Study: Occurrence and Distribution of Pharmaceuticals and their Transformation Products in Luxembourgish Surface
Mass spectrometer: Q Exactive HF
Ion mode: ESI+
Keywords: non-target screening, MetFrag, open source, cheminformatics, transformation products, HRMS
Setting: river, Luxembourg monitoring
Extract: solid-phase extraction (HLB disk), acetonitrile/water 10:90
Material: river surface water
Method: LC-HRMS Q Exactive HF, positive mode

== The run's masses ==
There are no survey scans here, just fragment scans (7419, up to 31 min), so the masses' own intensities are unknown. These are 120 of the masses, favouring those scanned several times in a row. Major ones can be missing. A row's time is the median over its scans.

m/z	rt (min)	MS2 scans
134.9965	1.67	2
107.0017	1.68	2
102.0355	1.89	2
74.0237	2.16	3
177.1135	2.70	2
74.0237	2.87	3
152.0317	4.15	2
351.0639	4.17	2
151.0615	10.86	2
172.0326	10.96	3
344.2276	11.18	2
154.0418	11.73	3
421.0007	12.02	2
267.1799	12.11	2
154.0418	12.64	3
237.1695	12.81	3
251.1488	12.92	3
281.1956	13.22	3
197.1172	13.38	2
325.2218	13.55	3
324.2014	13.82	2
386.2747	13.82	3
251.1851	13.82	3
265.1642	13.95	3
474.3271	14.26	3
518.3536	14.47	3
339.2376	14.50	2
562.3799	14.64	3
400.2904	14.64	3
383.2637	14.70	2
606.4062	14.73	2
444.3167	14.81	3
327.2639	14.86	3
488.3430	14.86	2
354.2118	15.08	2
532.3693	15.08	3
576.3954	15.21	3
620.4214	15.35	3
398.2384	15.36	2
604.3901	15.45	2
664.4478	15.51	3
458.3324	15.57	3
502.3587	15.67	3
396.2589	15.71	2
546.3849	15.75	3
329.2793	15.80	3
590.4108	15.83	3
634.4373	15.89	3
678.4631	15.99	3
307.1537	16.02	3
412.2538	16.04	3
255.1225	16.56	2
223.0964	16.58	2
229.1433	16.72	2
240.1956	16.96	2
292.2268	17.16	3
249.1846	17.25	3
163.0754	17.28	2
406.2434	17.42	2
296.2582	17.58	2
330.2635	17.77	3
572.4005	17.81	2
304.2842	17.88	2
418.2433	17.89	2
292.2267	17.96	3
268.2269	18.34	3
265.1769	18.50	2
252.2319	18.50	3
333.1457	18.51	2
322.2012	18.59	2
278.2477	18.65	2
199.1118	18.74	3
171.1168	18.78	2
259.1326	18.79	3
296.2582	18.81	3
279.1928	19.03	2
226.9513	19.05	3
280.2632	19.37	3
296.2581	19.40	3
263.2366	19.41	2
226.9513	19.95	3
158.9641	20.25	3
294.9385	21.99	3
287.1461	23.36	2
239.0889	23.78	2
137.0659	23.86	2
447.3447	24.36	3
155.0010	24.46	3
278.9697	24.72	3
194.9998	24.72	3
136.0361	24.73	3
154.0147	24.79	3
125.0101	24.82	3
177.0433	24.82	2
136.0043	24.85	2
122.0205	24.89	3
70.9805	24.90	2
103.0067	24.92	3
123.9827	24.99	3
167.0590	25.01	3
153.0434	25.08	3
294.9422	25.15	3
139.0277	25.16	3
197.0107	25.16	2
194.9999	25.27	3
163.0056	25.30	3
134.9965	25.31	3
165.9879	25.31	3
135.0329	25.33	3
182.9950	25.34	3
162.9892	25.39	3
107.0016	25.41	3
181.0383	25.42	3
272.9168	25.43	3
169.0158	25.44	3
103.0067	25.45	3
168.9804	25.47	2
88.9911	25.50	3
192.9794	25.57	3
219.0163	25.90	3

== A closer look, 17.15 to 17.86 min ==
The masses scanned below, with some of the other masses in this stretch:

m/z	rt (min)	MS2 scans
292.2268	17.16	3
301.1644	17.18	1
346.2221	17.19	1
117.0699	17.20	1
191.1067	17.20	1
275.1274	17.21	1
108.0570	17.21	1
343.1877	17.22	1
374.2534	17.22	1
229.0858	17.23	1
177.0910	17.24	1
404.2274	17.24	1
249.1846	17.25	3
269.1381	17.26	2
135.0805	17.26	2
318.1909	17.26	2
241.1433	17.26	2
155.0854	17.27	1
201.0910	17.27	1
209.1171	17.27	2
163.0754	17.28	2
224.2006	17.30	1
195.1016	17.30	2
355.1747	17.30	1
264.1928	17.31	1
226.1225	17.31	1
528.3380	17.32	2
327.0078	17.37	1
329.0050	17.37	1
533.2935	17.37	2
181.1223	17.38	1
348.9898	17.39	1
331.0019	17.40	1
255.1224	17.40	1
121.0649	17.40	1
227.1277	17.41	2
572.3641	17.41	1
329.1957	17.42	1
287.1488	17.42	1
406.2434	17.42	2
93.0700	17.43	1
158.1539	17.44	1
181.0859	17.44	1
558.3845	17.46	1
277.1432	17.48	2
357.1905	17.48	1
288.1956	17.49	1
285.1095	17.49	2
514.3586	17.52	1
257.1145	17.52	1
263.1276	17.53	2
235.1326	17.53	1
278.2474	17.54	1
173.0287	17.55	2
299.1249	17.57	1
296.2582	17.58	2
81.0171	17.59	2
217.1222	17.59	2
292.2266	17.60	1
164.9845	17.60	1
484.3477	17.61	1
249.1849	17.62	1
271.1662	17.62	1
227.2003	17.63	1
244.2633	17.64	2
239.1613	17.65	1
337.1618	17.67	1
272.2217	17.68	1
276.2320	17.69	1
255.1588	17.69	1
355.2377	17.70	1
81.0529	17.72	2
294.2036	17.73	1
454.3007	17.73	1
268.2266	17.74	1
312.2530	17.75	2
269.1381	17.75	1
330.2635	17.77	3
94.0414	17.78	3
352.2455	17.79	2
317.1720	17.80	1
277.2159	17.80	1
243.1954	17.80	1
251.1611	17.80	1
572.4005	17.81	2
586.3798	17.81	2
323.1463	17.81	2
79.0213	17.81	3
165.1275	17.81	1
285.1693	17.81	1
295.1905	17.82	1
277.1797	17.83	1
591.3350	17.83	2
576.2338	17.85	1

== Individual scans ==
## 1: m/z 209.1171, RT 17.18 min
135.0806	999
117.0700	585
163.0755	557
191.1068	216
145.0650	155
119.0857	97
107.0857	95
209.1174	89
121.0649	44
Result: The ion is C12H17O3+. Estimated probability 1.00.
Peak formulas, by exact mass:
  m/z 107.0857 C8H11+
  m/z 117.0700 C9H9+ loss of C3H8O3
  m/z 119.0857 C9H11+ loss of C3H6O3
  m/z 121.0649 C8H9O+ loss of C4H8O2
  m/z 135.0806 C9H11O+ loss of C3H6O2
  m/z 145.0650 C10H9O+
  m/z 163.0755 C10H11O2+ loss of C2H6O
  m/z 191.1068 C12H15O2+ loss of H2O
  m/z 209.1174 C12H17O3+ (precursor)

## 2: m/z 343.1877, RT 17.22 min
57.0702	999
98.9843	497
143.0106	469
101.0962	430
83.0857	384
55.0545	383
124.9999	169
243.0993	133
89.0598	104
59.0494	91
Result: C14H32O7P+; most likely C14H31O7P as [M+H]+. No structure assigned. Estimated probability 0.96.
Peak formulas, by exact mass:
  m/z 55.0545 C4H7+
  m/z 57.0702 C4H9+
  m/z 59.0494 C3H7O+
  m/z 83.0857 C6H11+
  m/z 89.0598 C4H9O2+
  m/z 98.9843 H4O4P+
  m/z 101.0962 C6H13O+
  m/z 124.9999 C2H6O4P+
  m/z 143.0106 C2H8O5P+
  m/z 243.0993 C8H20O6P+

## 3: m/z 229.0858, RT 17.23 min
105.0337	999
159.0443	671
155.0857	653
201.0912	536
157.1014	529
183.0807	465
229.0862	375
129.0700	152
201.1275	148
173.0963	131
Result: The ion is C14H13O3+. Estimated probability 0.99.
Peak formulas, by exact mass:
  m/z 105.0337 C7H5O+
  m/z 129.0700 C10H9+
  m/z 155.0857 C12H11+ loss of C2H2O3
  m/z 157.1014 C12H13+ loss of C2O3
  m/z 159.0443 C10H7O2+ loss of C4H6O
  m/z 173.0963 C12H13O+ loss of C2O2
  m/z 183.0807 C13H11O+ loss of CH2O2
  m/z 201.0912 C13H13O2+ loss of CO
  m/z 229.0862 C14H13O3+ (precursor)

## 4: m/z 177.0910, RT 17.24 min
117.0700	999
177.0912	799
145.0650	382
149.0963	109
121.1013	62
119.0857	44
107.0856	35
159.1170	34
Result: The ion is C11H13O2+. Estimated probability 1.00.
Peak formulas, by exact mass:
  m/z 117.0700 C9H9+ loss of C2H4O2
  m/z 119.0857 C9H11+ loss of C2H2O2
  m/z 121.1013 C9H13+ loss of C2O2
  m/z 145.0650 C10H9O+ loss of CH4O
  m/z 149.0963 C10H13O+ loss of CO
  m/z 177.0912 C11H13O2+ (precursor)

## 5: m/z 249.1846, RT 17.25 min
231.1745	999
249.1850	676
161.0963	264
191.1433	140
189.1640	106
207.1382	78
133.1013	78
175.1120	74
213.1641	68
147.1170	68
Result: C16H25O2+; most likely C16H24O2 as [M+H]+. No structure assigned. Estimated probability 0.79.
Peak formulas, by exact mass:
  m/z 133.1013 C10H13+
  m/z 147.1170 C11H15+
  m/z 161.0963 C11H13O+ loss of C5H12O
  m/z 175.1120 C12H15O+ loss of C4H10O
  m/z 189.1640 C14H21+ loss of C2H4O2
  m/z 191.1433 C13H19O+ loss of C3H6O
  m/z 207.1382 C13H19O2+ loss of C3H6
  m/z 213.1641 C16H21+ loss of 2 H2O
  m/z 231.1745 C16H23O+ loss of H2O
  m/z 249.1850 C16H25O2+ (precursor)

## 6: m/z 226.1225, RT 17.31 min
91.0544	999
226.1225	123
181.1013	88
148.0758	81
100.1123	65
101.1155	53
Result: The ion is C15H16NO+. Estimated probability 1.00.
Peak formulas, by exact mass:
  m/z 91.0544 C7H7+
  m/z 148.0758 C9H10NO+ loss of C6H6
  m/z 181.1013 C14H13+ loss of CH3NO
  m/z 226.1225 C15H16NO+ (precursor)

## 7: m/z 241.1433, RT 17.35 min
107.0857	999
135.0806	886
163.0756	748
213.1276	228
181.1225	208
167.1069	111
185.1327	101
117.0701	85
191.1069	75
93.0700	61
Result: C13H21O4+; most likely C13H20O4 as [M+H]+. No structure assigned. Estimated probability 0.93.
Peak formulas, by exact mass:
  m/z 93.0700 C7H9+
  m/z 107.0857 C8H11+
  m/z 117.0701 C9H9+
  m/z 135.0806 C9H11O+
  m/z 163.0756 C10H11O2+
  m/z 167.1069 C10H15O2+ loss of C3H6O2
  m/z 181.1225 C11H17O2+ loss of C2H4O2
  m/z 191.1069 C12H15O2+

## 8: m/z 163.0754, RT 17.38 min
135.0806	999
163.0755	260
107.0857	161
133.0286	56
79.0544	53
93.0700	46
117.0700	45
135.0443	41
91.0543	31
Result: The ion is C10H11O2+. Estimated probability 1.00.
Peak formulas, by exact mass:
  m/z 79.0544 C6H7+ loss of C4H4O2
  m/z 93.0700 C7H9+ loss of C3H2O2
  m/z 107.0857 C8H11+ loss of C2O2
  m/z 117.0700 C9H9+ loss of CH2O2
  m/z 133.0286 C8H5O2+ loss of C2H6
  m/z 135.0443 C8H7O2+ loss of C2H4
  m/z 135.0806 C9H11O+ loss of CO
  m/z 163.0755 C10H11O2+ (precursor)

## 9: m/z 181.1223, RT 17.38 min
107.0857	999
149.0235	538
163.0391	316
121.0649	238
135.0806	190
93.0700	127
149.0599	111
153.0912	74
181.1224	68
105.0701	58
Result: The ion is C11H17O2+. Estimated probability 1.00.
Peak formulas, by exact mass:
  m/z 93.0700 C7H9+ loss of C4H8O2
  m/z 105.0701 C8H9+ loss of C3H8O2
  m/z 107.0857 C8H11+ loss of C3H6O2
  m/z 121.0649 C8H9O+ loss of C3H8O
  m/z 135.0806 C9H11O+ loss of C2H6O
  m/z 153.0912 C9H13O2+ loss of C2H4
  m/z 181.1224 C11H17O2+ (precursor)

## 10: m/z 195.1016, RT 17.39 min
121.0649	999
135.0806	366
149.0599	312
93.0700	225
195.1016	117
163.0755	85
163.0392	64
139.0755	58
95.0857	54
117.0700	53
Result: The ion is C11H15O3+. Estimated probability 1.00.
Peak formulas, by exact mass:
  m/z 93.0700 C7H9+
  m/z 95.0857 C7H11+
  m/z 117.0700 C9H9+ loss of C2H6O3
  m/z 121.0649 C8H9O+ loss of C3H6O2
  m/z 135.0806 C9H11O+ loss of C2H4O2
  m/z 139.0755 C8H11O2+ loss of C3H4O
  m/z 149.0599 C9H9O2+ loss of C2H6O
  m/z 163.0755 C10H11O2+ loss of CH4O
  m/z 195.1016 C11H15O3+ (precursor)

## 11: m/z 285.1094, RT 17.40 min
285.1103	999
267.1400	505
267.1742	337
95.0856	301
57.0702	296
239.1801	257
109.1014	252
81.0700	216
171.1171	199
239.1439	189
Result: C15H18NaO4+; most likely C15H18O4 as [M+Na]+. No structure assigned. Estimated probability 0.76.
Peak formulas, by exact mass:
  m/z 57.0702 C4H9+
  m/z 81.0700 C6H9+
  m/z 95.0856 C7H11+
  m/z 109.1014 C8H13+
  m/z 171.1171 C13H15+
  m/z 285.1103 C15H18NaO4+ (precursor)

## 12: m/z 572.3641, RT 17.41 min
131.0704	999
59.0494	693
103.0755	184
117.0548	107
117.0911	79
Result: C26H54NO12+; most likely C26H50O12 as [M+NH4]+. No structure assigned. Estimated probability 0.98.
Peak formulas, by exact mass:
  m/z 59.0494 C3H7O+
  m/z 103.0755 C5H11O2+
  m/z 117.0548 C5H9O3+
  m/z 117.0911 C6H13O2+
  m/z 131.0704 C6H11O3+

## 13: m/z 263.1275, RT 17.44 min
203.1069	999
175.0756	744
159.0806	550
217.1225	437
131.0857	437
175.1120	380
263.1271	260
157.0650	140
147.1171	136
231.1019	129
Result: Elutes with scan 11, and together they fit one molecule, C15H18O4, as [M+Na]+ there and [M+H]+ here. So this ion is probably C15H19O4+.
Peak formulas, by exact mass:
  m/z 131.0857 C10H11+
  m/z 147.1171 C11H15+
  m/z 157.0650 C11H9O+
  m/z 159.0806 C11H11O+
  m/z 175.0756 C11H11O2+ loss of C4H8O2
  m/z 175.1120 C12H15O+ loss of C3H4O3
  m/z 203.1069 C13H15O2+ loss of C2H4O2
  m/z 217.1225 C14H17O2+ loss of CH2O2
  m/z 231.1019 C14H15O3+ loss of CH4O
  m/z 263.1271 C15H19O4+ (precursor)

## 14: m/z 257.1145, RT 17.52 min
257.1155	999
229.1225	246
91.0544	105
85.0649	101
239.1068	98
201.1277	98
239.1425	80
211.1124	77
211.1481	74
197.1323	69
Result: Tentative composition C14H18NaO3+. Estimated probability 0.60.
Peak formulas, by exact mass:
  m/z 85.0649 C5H9O+
  m/z 91.0544 C7H7+
  m/z 257.1155 C14H18NaO3+ (precursor)

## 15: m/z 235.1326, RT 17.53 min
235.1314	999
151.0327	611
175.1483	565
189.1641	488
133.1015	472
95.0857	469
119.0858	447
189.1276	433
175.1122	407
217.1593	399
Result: C14H19O3+; most likely C14H18O3 as [M+H]+. No structure assigned. Estimated probability 0.78.
Peak formulas, by exact mass:
  m/z 95.0857 C7H11+
  m/z 119.0858 C9H11+
  m/z 133.1015 C10H13+
  m/z 175.1122 C12H15O+ loss of C2H4O2
  m/z 189.1276 C13H17O+ loss of CH2O2
  m/z 235.1314 C14H19O3+ (precursor)

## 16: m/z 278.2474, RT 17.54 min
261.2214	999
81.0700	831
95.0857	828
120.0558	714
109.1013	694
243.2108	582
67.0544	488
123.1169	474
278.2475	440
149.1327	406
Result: Probably FA 18:3 amide, C18H31NO, as [M+H]+. Estimated probability 0.74.
Peak formulas, by exact mass:
  m/z 67.0544 C5H7+
  m/z 81.0700 C6H9+
  m/z 95.0857 C7H11+
  m/z 109.1013 C8H13+
  m/z 123.1169 C9H15+
  m/z 149.1327 C11H17+
  m/z 243.2108 C18H27+ loss of H2O + NH3
  m/z 261.2214 C18H29O+ loss of NH3
  m/z 278.2475 C18H32NO+ (precursor)

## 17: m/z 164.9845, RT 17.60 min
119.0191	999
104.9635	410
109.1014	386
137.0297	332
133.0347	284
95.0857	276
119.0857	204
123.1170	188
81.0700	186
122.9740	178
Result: Precursor loses C2H2O to 122.9740, C2H4O2 to 104.9635.

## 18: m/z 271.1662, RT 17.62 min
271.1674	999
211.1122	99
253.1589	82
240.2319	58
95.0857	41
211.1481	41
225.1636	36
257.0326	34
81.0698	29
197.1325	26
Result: The ion is C16H24NaO2+. This ion alone may not settle the call. Estimated probability 0.98.
Peak formulas, by exact mass:
  m/z 81.0698 C6H9+
  m/z 95.0857 C7H11+
  m/z 197.1325 C15H17+
  m/z 211.1481 C16H19+
  m/z 271.1674 C16H24NaO2+ (precursor)

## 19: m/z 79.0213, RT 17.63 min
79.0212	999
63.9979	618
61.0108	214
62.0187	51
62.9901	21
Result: C2H6OS, seen as [M+H]+; assigned to Dimethyl sulfoxide, C[S+](C)[O-]. Estimated probability 0.90.
Peak formulas, by exact mass:
  m/z 61.0108 C2H5S+ loss of H2O
  m/z 79.0212 C2H7OS+ (precursor)
Chance of each structure for C2H6OS [M+H]+:
  Dimethyl sulfoxide, C[S+](C)[O-], p=90%
  not listed, p=10%

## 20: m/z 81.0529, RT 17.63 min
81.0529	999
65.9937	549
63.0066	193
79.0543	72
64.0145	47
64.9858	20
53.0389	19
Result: Tentative composition C5H6N+. What was isolated is the M+1 isotope of that ion.

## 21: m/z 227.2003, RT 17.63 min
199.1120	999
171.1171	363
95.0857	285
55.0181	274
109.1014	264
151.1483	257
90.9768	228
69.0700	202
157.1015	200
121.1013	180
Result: The ion is C14H27O2+. A better scan would help confirm this.

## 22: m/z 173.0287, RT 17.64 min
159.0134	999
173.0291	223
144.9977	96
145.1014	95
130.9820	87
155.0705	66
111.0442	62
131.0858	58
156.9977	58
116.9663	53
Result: Unknown.

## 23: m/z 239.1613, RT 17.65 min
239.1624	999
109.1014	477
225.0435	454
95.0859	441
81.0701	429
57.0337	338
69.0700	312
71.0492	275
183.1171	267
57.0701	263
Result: Tentative composition C12H24NaO3+. This spectrum alone may not be enough to confirm it. Estimated probability 0.55.
Peak formulas, by exact mass:
  m/z 57.0337 C3H5O+
  m/z 57.0701 C4H9+
  m/z 69.0700 C5H9+
  m/z 71.0492 C4H7O+
  m/z 81.0701 C6H9+
  m/z 95.0859 C7H11+
  m/z 109.1014 C8H13+
  m/z 239.1624 C12H24NaO3+ (precursor)

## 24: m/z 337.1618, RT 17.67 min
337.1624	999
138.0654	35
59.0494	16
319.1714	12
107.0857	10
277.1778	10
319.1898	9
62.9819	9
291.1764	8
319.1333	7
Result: Tentative composition C16H26NaO6+. This spectrum alone may not be enough to confirm it. Estimated probability 0.71.
Peak formulas, by exact mass:
  m/z 59.0494 C3H7O+
  m/z 107.0857 C8H11+
  m/z 337.1624 C16H26NaO6+ (precursor)

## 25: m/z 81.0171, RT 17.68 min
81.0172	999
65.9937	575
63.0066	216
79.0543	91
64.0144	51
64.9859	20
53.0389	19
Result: Precursor loses H2O to 63.0066.

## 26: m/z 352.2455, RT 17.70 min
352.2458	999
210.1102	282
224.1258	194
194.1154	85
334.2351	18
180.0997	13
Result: Tentative formulas, best first: C18H35NNaO4+ 0.15.

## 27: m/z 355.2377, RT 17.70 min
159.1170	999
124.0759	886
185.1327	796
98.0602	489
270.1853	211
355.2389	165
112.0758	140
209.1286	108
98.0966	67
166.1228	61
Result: Tentative composition C22H31N2O2+. Estimated probability 0.77.
Peak formulas, by exact mass:
  m/z 98.0602 C5H8NO+
  m/z 98.0966 C6H12N+
  m/z 112.0758 C6H10NO+
  m/z 124.0759 C7H10NO+
  m/z 159.1170 C12H15+
  m/z 166.1228 C10H16NO+
  m/z 185.1327 C14H17+
  m/z 209.1286 C11H17N2O2+
  m/z 270.1853 C18H24NO+ loss of C4H7NO
  m/z 355.2389 C22H31N2O2+ (precursor)

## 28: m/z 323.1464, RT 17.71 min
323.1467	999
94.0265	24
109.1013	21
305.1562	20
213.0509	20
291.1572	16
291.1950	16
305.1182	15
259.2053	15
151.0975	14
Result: C15H24NaO6+; most likely C15H24O6 as [M+Na]+. No structure assigned. A better scan would help confirm this. Estimated probability 0.72.
Peak formulas, by exact mass:
  m/z 109.1013 C8H13+
  m/z 151.0975 C6H15O4+
  m/z 323.1467 C15H24NaO6+ (precursor)

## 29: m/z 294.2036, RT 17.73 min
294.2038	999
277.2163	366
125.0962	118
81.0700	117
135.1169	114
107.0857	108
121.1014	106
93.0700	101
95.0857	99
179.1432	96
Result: Tentative composition C15H29NNaO3+. This ion alone may not settle the call. Estimated probability 0.86.
Peak formulas, by exact mass:
  m/z 81.0700 C6H9+
  m/z 93.0700 C7H9+
  m/z 95.0857 C7H11+
  m/z 107.0857 C8H11+
  m/z 121.1014 C9H13+
  m/z 125.0962 C8H13O+
  m/z 135.1169 C10H15+
  m/z 179.1432 C12H19O+
  m/z 294.2038 C15H29NNaO3+ (precursor)

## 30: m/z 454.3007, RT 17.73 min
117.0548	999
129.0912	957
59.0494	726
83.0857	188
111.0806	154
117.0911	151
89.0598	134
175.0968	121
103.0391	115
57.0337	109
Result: C21H44NO9+; most likely C21H40O9 as [M+NH4]+. No structure assigned. Estimated probability 0.90.
Peak formulas, by exact mass:
  m/z 57.0337 C3H5O+
  m/z 59.0494 C3H7O+
  m/z 83.0857 C6H11+
  m/z 89.0598 C4H9O2+
  m/z 103.0391 C4H7O3+
  m/z 111.0806 C7H11O+
  m/z 117.0548 C5H9O3+
  m/z 117.0911 C6H13O2+
  m/z 129.0912 C7H13O2+
  m/z 175.0968 C8H15O4+

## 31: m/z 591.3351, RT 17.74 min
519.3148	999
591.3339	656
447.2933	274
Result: Tentative composition C27H52NaO12+. Estimated probability 0.53.

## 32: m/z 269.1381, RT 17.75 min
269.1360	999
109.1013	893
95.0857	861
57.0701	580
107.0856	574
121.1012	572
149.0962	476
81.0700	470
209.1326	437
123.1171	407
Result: Tentative composition C12H22NaO5+. This spectrum alone may not be enough to confirm it. Estimated probability 0.64.
Peak formulas, by exact mass:
  m/z 57.0701 C4H9+
  m/z 81.0700 C6H9+
  m/z 95.0857 C7H11+
  m/z 107.0856 C8H11+
  m/z 109.1013 C8H13+
  m/z 121.1012 C9H13+
  m/z 123.1171 C9H15+
  m/z 149.0962 C10H13O+
  m/z 269.1360 C12H22NaO5+ (precursor)

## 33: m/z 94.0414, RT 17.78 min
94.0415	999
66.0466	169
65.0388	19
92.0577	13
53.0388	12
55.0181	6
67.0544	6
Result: Precursor loses CO to 66.0466. Low-mass fragments fit 65.0388 C5H5+, 53.0388 C4H5+.

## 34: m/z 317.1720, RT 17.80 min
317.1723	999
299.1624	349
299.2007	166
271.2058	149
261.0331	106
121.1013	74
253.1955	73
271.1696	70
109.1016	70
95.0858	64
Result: Tentative composition C17H26NaO4+. Estimated probability 0.80.
Peak formulas, by exact mass:
  m/z 95.0858 C7H11+
  m/z 109.1016 C8H13+
  m/z 121.1013 C9H13+
  m/z 299.1624 C17H24NaO3+ loss of H2O
  m/z 317.1723 C17H26NaO4+ (precursor)

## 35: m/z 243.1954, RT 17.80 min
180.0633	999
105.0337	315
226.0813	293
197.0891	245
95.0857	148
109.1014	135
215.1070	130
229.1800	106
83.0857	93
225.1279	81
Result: Low-mass fragments fit 109.1014 C8H13+, 95.0857 C7H11+, 83.0857 C6H11+.

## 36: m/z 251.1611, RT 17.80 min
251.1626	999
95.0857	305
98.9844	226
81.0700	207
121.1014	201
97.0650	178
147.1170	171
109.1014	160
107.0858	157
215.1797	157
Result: Low-mass fragments fit 109.1014 C8H13+, 95.0857 C7H11+, 81.0700 C6H9+.

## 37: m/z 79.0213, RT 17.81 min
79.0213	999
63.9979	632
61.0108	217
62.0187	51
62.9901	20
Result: C2H6OS, seen as [M+H]+; assigned to Dimethyl sulfoxide, C[S+](C)[O-]. Estimated probability 0.90.
Peak formulas, by exact mass:
  m/z 61.0108 C2H5S+ loss of H2O
  m/z 79.0213 C2H7OS+ (precursor)
Chance of each structure for C2H6OS [M+H]+:
  Dimethyl sulfoxide, C[S+](C)[O-], p=90%
  not listed, p=10%

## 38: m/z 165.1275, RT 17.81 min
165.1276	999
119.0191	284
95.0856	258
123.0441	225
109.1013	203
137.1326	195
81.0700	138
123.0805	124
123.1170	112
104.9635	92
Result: The ion is C11H17O+. Estimated probability 1.00.
Peak formulas, by exact mass:
  m/z 81.0700 C6H9+ loss of C5H8O
  m/z 95.0856 C7H11+ loss of C4H6O
  m/z 109.1013 C8H13+ loss of C3H4O
  m/z 123.0805 C8H11O+ loss of C3H6
  m/z 123.1170 C9H15+ loss of C2H2O
  m/z 137.1326 C10H17+ loss of CO
  m/z 165.1276 C11H17O+ (precursor)

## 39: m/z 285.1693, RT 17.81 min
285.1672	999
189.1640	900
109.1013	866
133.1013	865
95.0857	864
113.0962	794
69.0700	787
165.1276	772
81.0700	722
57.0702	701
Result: Tentative composition C15H25O5+. Estimated probability 0.60.
Peak formulas, by exact mass:
  m/z 57.0702 C4H9+
  m/z 69.0700 C5H9+
  m/z 81.0700 C6H9+
  m/z 95.0857 C7H11+
  m/z 109.1013 C8H13+
  m/z 113.0962 C7H13O+
  m/z 133.1013 C10H13+
  m/z 165.1276 C11H17O+
  m/z 189.1640 C14H21+ loss of CH4O5
  m/z 285.1672 C15H25O5+ (precursor)

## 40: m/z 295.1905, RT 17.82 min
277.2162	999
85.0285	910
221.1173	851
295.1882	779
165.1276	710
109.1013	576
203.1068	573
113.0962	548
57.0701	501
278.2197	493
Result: Low-mass fragments fit 109.1013 C8H13+, 85.0285 C4H5O2+, 57.0701 C4H9+.

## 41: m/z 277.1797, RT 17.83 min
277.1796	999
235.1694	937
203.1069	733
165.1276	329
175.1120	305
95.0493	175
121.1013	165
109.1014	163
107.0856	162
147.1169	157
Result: C17H25O3+; most likely C17H24O3 as [M+H]+. No structure assigned. Estimated probability 0.84.
Peak formulas, by exact mass:
  m/z 95.0493 C6H7O+
  m/z 107.0856 C8H11+
  m/z 109.1014 C8H13+
  m/z 121.1013 C9H13+
  m/z 147.1169 C11H15+
  m/z 165.1276 C11H17O+
  m/z 175.1120 C12H15O+
  m/z 203.1069 C13H15O2+ loss of C4H10O
  m/z 235.1694 C15H23O2+ loss of C2H2O
  m/z 277.1796 C17H25O3+ (precursor)

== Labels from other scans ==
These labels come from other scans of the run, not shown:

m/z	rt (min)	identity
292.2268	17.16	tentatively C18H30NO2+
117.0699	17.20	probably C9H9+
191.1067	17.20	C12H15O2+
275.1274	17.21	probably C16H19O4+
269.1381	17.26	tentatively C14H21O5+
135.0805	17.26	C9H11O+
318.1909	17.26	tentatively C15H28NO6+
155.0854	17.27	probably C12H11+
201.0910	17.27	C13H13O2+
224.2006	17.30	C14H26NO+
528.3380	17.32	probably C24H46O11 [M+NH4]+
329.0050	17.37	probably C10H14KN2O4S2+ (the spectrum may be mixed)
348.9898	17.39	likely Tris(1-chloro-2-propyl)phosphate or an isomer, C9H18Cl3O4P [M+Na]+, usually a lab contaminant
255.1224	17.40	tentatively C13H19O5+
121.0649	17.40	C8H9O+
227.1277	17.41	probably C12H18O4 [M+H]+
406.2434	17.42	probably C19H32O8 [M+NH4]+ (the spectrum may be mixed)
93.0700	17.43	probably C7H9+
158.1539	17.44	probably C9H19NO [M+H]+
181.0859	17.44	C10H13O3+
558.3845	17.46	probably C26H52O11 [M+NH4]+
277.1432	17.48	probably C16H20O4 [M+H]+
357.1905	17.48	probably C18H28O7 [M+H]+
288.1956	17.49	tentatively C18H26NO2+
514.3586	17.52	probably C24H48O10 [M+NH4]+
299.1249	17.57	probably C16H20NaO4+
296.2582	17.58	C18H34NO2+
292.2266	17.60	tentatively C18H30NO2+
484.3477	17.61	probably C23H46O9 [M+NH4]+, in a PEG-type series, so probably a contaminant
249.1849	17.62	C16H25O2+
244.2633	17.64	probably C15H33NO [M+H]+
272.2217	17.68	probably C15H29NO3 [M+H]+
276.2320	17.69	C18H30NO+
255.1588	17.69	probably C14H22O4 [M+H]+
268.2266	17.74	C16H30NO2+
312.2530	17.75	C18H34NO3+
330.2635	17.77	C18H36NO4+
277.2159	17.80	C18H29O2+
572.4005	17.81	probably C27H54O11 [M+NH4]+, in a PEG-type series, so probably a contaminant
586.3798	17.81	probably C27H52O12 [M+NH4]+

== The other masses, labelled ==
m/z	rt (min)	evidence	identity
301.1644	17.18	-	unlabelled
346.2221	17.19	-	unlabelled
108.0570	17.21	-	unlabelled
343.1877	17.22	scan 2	probably C14H31O7P [M+H]+
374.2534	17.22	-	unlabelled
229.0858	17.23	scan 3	C14H13O3+
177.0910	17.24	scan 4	C11H13O2+
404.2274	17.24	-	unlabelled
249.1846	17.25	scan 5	probably C16H24O2 [M+H]+
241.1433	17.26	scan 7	probably C13H20O4 [M+H]+
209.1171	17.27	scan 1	C12H17O3+
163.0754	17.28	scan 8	C10H11O2+
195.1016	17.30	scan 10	C11H15O3+
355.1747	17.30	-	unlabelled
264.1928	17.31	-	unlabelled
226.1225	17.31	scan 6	C15H16NO+
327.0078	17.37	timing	probably [M+H]+ of the molecule that gives 348.9898 (likely Tris(1-chloro-2-propyl)phosphate or an isomer), usually a lab contaminant
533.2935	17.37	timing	probably [M+Na]+ of the molecule that gives 528.3380 (C24H46O11)
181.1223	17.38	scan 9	C11H17O2+
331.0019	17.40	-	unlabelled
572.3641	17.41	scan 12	probably C26H50O12 [M+NH4]+
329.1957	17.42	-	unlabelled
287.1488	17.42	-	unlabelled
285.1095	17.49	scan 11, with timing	probably [M+Na]+ of the molecule that gives 263.1276 (C15H18O4)
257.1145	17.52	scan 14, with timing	probably [M+Na]+ of the molecule that gives 235.1326 (C14H18O3)
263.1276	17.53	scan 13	probably C15H18O4 [M+H]+
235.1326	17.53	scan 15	probably C14H18O3 [M+H]+
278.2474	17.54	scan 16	likely FA 18:3 amide, C18H31NO [M+H]+
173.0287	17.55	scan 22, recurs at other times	unlabelled (perhaps background, or a peak's tail)
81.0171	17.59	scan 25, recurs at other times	unlabelled (perhaps background, or a peak's tail)
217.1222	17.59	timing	probably [M+H-H2O]+ of the molecule that gives 235.1326 (C14H18O3)
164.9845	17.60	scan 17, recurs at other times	unlabelled (perhaps background, or a peak's tail)
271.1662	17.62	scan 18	probably C16H24NaO2+
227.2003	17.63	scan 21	probably C14H27O2+
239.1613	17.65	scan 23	tentatively C12H24NaO3+
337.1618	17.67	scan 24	tentatively C16H26NaO6+
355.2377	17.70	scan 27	tentatively C22H31N2O2+
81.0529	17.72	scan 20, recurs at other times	perhaps an isotope peak of C5H6N+ (perhaps background, or a peak's tail)
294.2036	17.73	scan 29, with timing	probably [M+Na]+ of the molecule that gives 272.2217 (C15H29NO3)
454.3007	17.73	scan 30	probably C21H40O9 [M+NH4]+
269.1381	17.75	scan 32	tentatively C12H22NaO5+
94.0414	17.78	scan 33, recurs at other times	unlabelled (perhaps background, or a peak's tail)
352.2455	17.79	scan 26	unlabelled
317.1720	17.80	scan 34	tentatively C17H26NaO4+
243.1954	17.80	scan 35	unlabelled
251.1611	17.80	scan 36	unlabelled
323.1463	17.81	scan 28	probably C15H24O6 [M+Na]+
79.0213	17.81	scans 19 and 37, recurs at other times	Dimethyl sulfoxide, C2H6OS [M+H]+, usually a lab contaminant (perhaps background, or a peak's tail)
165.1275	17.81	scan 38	C11H17O+
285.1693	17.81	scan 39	tentatively C15H25O5+
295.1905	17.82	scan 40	unlabelled
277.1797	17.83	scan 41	probably C17H24O3 [M+H]+
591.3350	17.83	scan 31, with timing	probably [M+Na]+ of the molecule that gives 586.3798 (C27H52O12)
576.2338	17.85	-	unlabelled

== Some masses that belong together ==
- At 17.32 min, 2 masses probably come from one molecule, C24H46O11: 528.3380 [M+NH4]+ and 533.2935 [M+Na]+.
- At 17.39 min, 2 masses probably come from one molecule, likely Tris(1-chloro-2-propyl)phosphate or an isomer (C9H18Cl3O4P), usually a lab contaminant: 348.9898 [M+Na]+ and 327.0078 [M+H]+.
- At 17.53 min, 2 masses probably come from one molecule, C15H18O4: 263.1276 [M+H]+ and 285.1095 [M+Na]+.
- At 17.53 min, 3 masses probably come from one molecule, C14H18O3: 235.1326 [M+H]+, 257.1145 [M+Na]+ and 217.1222 [M+H-H2O]+.
- At 17.68 min, 2 masses probably come from one molecule, C15H29NO3: 272.2217 [M+H]+ and 294.2036 [M+Na]+.
- At 17.81 min, 2 masses probably come from one molecule, C27H52O12: 586.3798 [M+NH4]+ and 591.3350 [M+Na]+.